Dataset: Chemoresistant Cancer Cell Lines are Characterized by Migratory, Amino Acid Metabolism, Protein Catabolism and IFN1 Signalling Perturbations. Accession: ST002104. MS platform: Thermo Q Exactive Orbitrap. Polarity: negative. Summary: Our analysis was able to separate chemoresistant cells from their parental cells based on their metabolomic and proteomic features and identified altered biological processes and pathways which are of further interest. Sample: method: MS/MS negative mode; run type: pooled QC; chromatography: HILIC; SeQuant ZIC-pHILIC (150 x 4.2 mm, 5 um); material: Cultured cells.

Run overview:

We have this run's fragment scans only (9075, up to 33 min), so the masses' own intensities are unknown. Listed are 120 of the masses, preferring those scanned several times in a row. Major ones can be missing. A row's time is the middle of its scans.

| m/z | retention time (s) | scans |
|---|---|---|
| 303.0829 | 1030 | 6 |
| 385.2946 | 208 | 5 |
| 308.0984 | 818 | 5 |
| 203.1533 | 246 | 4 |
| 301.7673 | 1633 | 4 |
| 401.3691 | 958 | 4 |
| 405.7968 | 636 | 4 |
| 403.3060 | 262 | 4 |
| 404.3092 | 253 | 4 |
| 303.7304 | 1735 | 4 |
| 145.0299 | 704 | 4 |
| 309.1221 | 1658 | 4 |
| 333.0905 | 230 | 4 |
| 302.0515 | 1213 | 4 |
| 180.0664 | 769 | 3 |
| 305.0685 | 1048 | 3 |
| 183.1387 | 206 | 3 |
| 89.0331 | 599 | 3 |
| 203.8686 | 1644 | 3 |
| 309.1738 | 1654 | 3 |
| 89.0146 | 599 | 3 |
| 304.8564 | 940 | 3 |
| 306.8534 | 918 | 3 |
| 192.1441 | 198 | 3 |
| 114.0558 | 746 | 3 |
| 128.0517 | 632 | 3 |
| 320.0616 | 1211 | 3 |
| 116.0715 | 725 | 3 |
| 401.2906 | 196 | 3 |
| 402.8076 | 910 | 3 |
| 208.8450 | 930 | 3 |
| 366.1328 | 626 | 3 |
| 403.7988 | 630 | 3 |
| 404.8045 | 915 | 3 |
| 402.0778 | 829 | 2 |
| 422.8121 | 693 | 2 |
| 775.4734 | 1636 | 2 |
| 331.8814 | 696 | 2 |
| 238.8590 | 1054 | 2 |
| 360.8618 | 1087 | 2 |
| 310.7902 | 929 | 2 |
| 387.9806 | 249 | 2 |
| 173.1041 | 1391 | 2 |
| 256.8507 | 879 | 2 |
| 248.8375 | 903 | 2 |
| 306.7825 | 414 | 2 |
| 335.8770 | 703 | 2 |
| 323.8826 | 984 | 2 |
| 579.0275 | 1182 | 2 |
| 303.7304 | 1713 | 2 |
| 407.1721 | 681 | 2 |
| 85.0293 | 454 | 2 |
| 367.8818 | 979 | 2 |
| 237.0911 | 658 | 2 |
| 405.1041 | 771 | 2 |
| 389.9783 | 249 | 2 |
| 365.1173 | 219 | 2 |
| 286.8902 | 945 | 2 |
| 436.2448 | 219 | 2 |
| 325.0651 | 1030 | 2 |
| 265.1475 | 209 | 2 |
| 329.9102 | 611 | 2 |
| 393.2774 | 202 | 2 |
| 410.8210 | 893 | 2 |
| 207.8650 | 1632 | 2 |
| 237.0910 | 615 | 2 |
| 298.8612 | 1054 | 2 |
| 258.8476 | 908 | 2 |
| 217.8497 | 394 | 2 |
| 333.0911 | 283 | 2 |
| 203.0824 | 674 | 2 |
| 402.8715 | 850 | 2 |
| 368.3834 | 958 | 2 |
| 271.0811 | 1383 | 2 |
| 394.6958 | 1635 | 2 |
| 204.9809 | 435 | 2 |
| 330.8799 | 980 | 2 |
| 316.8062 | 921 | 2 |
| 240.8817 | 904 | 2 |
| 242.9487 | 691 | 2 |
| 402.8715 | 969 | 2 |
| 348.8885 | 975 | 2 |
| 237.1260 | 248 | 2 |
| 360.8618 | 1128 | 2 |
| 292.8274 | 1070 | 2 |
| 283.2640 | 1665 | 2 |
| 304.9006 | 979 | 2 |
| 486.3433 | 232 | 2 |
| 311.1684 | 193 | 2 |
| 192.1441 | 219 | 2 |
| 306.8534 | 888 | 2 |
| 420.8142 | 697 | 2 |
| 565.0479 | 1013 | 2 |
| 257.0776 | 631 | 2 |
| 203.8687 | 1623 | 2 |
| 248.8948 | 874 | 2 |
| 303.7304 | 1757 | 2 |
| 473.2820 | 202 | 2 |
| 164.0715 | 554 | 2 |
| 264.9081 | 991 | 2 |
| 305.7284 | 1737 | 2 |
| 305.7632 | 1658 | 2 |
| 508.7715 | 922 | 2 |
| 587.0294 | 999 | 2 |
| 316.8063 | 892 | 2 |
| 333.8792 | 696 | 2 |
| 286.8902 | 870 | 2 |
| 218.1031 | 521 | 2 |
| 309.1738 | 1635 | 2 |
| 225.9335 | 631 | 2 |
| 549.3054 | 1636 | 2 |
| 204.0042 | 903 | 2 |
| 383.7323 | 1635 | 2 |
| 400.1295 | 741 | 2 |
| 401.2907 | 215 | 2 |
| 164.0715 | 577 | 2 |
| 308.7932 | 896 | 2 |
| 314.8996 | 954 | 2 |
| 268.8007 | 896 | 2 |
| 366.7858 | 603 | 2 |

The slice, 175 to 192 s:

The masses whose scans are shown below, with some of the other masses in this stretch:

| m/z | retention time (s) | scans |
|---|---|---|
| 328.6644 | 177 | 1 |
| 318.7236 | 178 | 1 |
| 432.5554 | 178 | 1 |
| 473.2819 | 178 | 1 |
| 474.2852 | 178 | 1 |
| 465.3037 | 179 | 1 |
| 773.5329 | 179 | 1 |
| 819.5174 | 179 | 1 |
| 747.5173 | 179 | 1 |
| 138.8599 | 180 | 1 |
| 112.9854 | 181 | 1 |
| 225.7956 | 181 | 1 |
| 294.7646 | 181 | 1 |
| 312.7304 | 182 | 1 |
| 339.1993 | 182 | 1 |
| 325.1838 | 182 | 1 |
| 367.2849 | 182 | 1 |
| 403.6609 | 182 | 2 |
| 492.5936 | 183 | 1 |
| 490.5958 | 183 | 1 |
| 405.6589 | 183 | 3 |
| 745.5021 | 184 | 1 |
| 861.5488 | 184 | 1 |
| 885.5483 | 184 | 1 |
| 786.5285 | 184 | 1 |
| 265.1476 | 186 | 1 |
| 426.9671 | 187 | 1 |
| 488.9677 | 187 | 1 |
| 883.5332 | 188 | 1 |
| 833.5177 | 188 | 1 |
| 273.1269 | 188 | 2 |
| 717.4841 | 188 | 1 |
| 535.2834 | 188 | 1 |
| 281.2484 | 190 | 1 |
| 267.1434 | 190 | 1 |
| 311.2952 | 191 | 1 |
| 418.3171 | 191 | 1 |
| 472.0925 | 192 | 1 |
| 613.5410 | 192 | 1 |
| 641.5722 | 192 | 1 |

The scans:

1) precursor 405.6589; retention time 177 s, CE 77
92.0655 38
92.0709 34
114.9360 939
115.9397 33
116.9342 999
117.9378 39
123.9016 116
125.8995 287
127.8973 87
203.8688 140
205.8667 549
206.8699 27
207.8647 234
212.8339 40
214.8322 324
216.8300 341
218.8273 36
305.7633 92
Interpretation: Reads as inorganic or metal-containing ion. Estimated probability 0.80.

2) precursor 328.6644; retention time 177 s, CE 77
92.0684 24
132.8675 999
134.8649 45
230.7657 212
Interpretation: Reads as inorganic or metal-containing ion. Estimated probability 0.80.

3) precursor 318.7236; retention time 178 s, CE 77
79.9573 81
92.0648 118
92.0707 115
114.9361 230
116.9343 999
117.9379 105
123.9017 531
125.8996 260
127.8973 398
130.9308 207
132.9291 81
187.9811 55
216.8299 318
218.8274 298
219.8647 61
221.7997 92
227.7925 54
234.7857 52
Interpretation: Reads as inorganic or metal-containing ion. Estimated probability 0.80.

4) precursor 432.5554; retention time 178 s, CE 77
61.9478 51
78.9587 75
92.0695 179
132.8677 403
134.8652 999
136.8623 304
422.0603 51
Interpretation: Reads as inorganic or metal-containing ion. Estimated probability 0.80.

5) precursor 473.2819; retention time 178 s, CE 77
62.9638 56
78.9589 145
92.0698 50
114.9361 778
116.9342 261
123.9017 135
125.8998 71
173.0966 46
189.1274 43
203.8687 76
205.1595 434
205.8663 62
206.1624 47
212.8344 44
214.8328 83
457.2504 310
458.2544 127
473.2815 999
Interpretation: Ion formula probably C28H42O4P-. This spectrum alone may not be enough to confirm it.

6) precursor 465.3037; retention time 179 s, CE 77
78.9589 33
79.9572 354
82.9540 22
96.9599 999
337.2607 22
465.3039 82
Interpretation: Likely cholesterol sulfate, CC(C)CCCC(C)C1CCC2C3CC=C4CC(OS(=O)(=O)O)CCC4(C)C3CCC12C or a close isomer (C27H46O4S, [M-H]-). Estimated probability 0.81. Likely class: Steroids and steroid derivatives.
Ranked candidates for C27H46O4S [M-H]-: cholesterol sulfate, CC(C)CCCC(C)C1CCC2C3CC=C4CC(OS(=O)(=O)O)CCC4(C)C3CCC12C (0.50); CC(CCC(C)(C)C)C1CCC2C3CC=C4CC(OS(=O)(=O)O)CCC4(C)C3CCC12C (0.04); CCC(C)CCC(C)C1CCC2C3CC=C4CC(OS(=O)(=O)O)CCC4(C)C3CCC12C (in silico) (0.03); other (0.43)
Peak formulas, by exact mass: m/z 96.9599 HO4S-; m/z 465.3039 precursor

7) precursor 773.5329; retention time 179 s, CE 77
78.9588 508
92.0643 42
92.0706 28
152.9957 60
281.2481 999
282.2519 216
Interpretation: Level 3: PG 18:1_18:1 | C42H79O10P | [M-H]-.
Peak formulas, by exact mass: m/z 78.9588 O3P-; m/z 152.9957 C3H6O5P-; m/z 281.2481 C18H33O2-

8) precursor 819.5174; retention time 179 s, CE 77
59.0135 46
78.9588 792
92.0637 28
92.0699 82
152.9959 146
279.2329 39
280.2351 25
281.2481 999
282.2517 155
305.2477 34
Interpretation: Ion C46H76O10P-, likely [M-H]- of C46H77O10P; structure open. Estimated probability 0.93.
Peak formulas, by exact mass: m/z 59.0135 C2H3O2-; m/z 78.9588 O3P-; m/z 152.9959 C3H6O5P-; m/z 281.2481 C18H33O2-

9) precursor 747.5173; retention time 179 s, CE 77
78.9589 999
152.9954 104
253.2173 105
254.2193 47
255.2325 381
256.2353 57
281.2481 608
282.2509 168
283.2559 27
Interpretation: PG 16:0_18:1, C40H77O10P, [M-H]-; phosphatidylglycerol (or its isomer BMP) by its class-specific fragments.
Peak formulas, by exact mass: m/z 78.9589 O3P-; m/z 152.9954 C3H6O5P-; m/z 253.2173 C16H29O2-; m/z 255.2325 C16H31O2-; m/z 281.2481 C18H33O2-

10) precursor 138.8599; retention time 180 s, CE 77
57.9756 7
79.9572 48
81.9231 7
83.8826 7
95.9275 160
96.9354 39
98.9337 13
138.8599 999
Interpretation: Reads as inorganic or metal-containing ion. Estimated probability 0.80.

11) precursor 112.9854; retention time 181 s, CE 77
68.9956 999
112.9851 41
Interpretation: [M-H]- of C2HF3O2; best candidate, uncertain: Trifluoroacetic acid, O=C(O)C(F)(F)F. Estimated probability 0.60.
Ranked candidates for C2HF3O2 [M-H]-: Trifluoroacetic acid, O=C(O)C(F)(F)F (0.60); 2,2-difluoro-2-hydroxyacetyl fluoride, O=C(F)C(O)(F)F (0.07); difluoromethyl carbonofluoridate, O=C(F)OC(F)F (0.04); other (0.29)
Peak formulas, by exact mass: m/z 68.9956 CF3- loss of CO2; m/z 112.9851 precursor

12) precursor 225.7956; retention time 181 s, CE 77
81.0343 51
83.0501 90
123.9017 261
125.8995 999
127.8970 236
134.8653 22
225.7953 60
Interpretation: Unassigned.

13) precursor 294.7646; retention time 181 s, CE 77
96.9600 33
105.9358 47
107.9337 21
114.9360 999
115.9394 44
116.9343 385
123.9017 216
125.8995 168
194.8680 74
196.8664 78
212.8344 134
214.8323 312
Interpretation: Reads as inorganic or metal-containing ion. Estimated probability 0.80.

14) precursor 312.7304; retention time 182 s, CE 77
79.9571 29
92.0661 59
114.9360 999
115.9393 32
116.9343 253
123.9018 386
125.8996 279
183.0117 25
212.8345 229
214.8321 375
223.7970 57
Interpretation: Reads as inorganic or metal-containing ion. Estimated probability 0.80.

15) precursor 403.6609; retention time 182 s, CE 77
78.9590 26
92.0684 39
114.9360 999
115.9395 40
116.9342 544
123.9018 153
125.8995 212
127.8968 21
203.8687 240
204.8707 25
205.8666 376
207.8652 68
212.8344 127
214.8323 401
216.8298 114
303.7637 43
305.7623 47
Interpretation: Reads as inorganic or metal-containing ion. Estimated probability 0.80.

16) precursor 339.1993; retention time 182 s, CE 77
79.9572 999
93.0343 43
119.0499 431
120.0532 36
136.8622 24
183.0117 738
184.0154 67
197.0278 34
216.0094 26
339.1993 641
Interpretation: Likely calcium adduct ion: CaC13H35N2O3S-. Estimated probability 0.50.

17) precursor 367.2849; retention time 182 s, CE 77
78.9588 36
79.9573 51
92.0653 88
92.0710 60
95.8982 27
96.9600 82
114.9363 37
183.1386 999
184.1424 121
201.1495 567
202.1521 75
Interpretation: The ion is C22H39O4-. Estimated probability 0.98.
Peak formulas, by exact mass: m/z 183.1386 C11H19O2- loss of C11H20O2; m/z 201.1495 C11H21O3- loss of C11H18O

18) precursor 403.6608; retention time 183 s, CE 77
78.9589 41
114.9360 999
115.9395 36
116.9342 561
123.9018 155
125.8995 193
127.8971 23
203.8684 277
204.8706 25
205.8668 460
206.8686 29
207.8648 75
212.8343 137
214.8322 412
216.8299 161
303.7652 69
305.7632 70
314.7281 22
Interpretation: Reads as inorganic or metal-containing ion. Estimated probability 0.80.

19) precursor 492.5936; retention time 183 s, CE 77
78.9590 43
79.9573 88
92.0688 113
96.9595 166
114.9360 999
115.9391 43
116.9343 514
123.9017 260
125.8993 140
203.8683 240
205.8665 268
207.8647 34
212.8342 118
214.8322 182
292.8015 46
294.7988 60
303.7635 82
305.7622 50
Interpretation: Reads as inorganic or metal-containing ion. Estimated probability 0.80.

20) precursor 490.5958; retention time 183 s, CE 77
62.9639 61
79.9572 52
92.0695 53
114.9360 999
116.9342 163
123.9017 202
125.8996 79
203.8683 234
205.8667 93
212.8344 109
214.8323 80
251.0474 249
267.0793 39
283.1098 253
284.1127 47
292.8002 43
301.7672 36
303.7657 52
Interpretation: Reads as inorganic or metal-containing ion. Estimated probability 0.80.

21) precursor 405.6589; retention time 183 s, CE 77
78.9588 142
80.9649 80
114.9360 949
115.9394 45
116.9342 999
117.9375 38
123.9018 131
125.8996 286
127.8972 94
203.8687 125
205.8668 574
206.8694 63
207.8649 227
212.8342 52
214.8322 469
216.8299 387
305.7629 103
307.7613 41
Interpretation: Reads as inorganic or metal-containing ion. Estimated probability 0.80.

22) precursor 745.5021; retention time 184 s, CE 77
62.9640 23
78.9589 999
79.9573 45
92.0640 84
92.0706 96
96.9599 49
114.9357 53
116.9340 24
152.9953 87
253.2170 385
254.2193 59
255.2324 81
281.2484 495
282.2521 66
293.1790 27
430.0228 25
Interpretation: [M-H]- of PG 16:1_18:1, C40H75O10P (rule-based lipid annotation).
Peak formulas, by exact mass: m/z 78.9589 O3P-; m/z 152.9953 C3H6O5P-; m/z 253.2170 C16H29O2-; m/z 255.2324 C16H31O2-; m/z 281.2484 C18H33O2-

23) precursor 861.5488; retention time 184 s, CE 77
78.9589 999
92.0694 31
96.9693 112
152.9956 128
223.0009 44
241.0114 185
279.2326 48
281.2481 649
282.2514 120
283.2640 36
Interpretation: PI 18:1_18:1, C45H83O13P, [M-H]-; phosphatidylinositol by its class-specific fragments.
Peak formulas, by exact mass: m/z 78.9589 O3P-; m/z 96.9693 H2O4P-; m/z 152.9956 C3H6O5P-; m/z 223.0009 C6H8O7P-; m/z 241.0114 C6H10O8P-; m/z 279.2326 C18H31O2-; m/z 281.2481 C18H33O2-

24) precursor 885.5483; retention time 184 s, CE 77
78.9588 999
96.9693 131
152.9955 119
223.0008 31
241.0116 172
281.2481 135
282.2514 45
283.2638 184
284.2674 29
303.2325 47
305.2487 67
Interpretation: Probably PI 38:4, C47H83O13P, as [M-H]-. Estimated probability 0.80.
Peak formulas, by exact mass: m/z 78.9588 O3P-; m/z 96.9693 H2O4P-; m/z 152.9955 C3H6O5P-; m/z 241.0116 C6H10O8P-; m/z 281.2481 C18H33O2-; m/z 283.2638 C18H35O2-; m/z 303.2325 C20H31O2-; m/z 305.2487 C20H33O2-

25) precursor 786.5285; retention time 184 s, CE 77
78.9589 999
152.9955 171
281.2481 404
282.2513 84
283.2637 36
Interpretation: Lipid PS 18:1_18:1 (C42H78NO10P, [M-H]-), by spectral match.
Peak formulas, by exact mass: m/z 78.9589 O3P-; m/z 152.9955 C3H6O5P-; m/z 281.2481 C18H33O2-

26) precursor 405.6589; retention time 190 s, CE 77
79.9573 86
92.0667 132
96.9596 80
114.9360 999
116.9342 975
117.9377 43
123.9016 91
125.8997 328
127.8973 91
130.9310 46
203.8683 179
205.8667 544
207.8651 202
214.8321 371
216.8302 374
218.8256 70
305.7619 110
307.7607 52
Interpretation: Reads as inorganic or metal-containing ion. Estimated probability 0.80.

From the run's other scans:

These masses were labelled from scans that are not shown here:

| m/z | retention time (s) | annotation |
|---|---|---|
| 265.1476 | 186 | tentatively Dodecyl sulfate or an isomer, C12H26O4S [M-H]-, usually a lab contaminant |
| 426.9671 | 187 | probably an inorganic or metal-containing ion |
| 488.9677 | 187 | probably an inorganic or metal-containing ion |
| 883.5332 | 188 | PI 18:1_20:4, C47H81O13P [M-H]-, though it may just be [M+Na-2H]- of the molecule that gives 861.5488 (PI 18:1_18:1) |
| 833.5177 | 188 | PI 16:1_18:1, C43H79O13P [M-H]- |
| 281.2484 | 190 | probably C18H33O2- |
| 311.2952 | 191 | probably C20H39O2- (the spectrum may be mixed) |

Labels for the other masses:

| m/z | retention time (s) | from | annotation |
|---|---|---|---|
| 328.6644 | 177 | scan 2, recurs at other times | probably an inorganic or metal-containing ion (perhaps background, or a peak's tail) |
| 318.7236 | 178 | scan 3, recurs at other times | probably an inorganic or metal-containing ion (perhaps background, or a peak's tail) |
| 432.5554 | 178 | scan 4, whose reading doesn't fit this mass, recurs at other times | not assigned (perhaps background, or a peak's tail) |
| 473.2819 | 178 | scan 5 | tentatively C28H42O4P- |
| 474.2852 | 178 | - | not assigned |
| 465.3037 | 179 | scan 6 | likely cholesterol sulfate or an isomer, C27H46O4S [M-H]- |
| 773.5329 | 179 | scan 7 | PG 18:1_18:1 or its isomer BMP, C42H79O10P [M-H]- |
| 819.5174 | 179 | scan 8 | probably C46H77O10P [M-H]- |
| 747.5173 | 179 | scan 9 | PG 16:0_18:1 or its isomer BMP, C40H77O10P [M-H]- |
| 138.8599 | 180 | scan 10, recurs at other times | probably an inorganic or metal-containing ion (perhaps background, or a peak's tail) |
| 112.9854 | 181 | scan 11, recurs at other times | tentatively Trifluoroacetic acid, C2HF3O2 [M-H]-, usually a lab contaminant (perhaps background, or a peak's tail) |
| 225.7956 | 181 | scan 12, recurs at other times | not assigned (perhaps background, or a peak's tail) |
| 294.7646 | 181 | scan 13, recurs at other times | probably an inorganic or metal-containing ion (perhaps background, or a peak's tail) |
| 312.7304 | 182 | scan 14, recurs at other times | probably an inorganic or metal-containing ion (perhaps background, or a peak's tail) |
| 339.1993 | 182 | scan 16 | probably a calcium adduct ion |
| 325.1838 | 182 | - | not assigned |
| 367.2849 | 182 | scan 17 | C22H39O4- |
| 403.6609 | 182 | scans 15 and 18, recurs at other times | probably an inorganic or metal-containing ion (perhaps background, or a peak's tail) |
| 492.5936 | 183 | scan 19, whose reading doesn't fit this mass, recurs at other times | not assigned (perhaps background, or a peak's tail) |
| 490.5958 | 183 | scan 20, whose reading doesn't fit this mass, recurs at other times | not assigned (perhaps background, or a peak's tail) |
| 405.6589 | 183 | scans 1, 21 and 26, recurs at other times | probably an inorganic or metal-containing ion (perhaps background, or a peak's tail) |
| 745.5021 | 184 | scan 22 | PG 16:1_18:1 or its isomer BMP, C40H75O10P [M-H]- |
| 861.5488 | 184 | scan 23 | PI 18:1_18:1, C45H83O13P [M-H]- |
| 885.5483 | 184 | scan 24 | likely PI 38:4, C47H83O13P [M-H]- |
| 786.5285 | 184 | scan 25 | putatively PS 18:1_18:1, C42H78NO10P [M-H]- |
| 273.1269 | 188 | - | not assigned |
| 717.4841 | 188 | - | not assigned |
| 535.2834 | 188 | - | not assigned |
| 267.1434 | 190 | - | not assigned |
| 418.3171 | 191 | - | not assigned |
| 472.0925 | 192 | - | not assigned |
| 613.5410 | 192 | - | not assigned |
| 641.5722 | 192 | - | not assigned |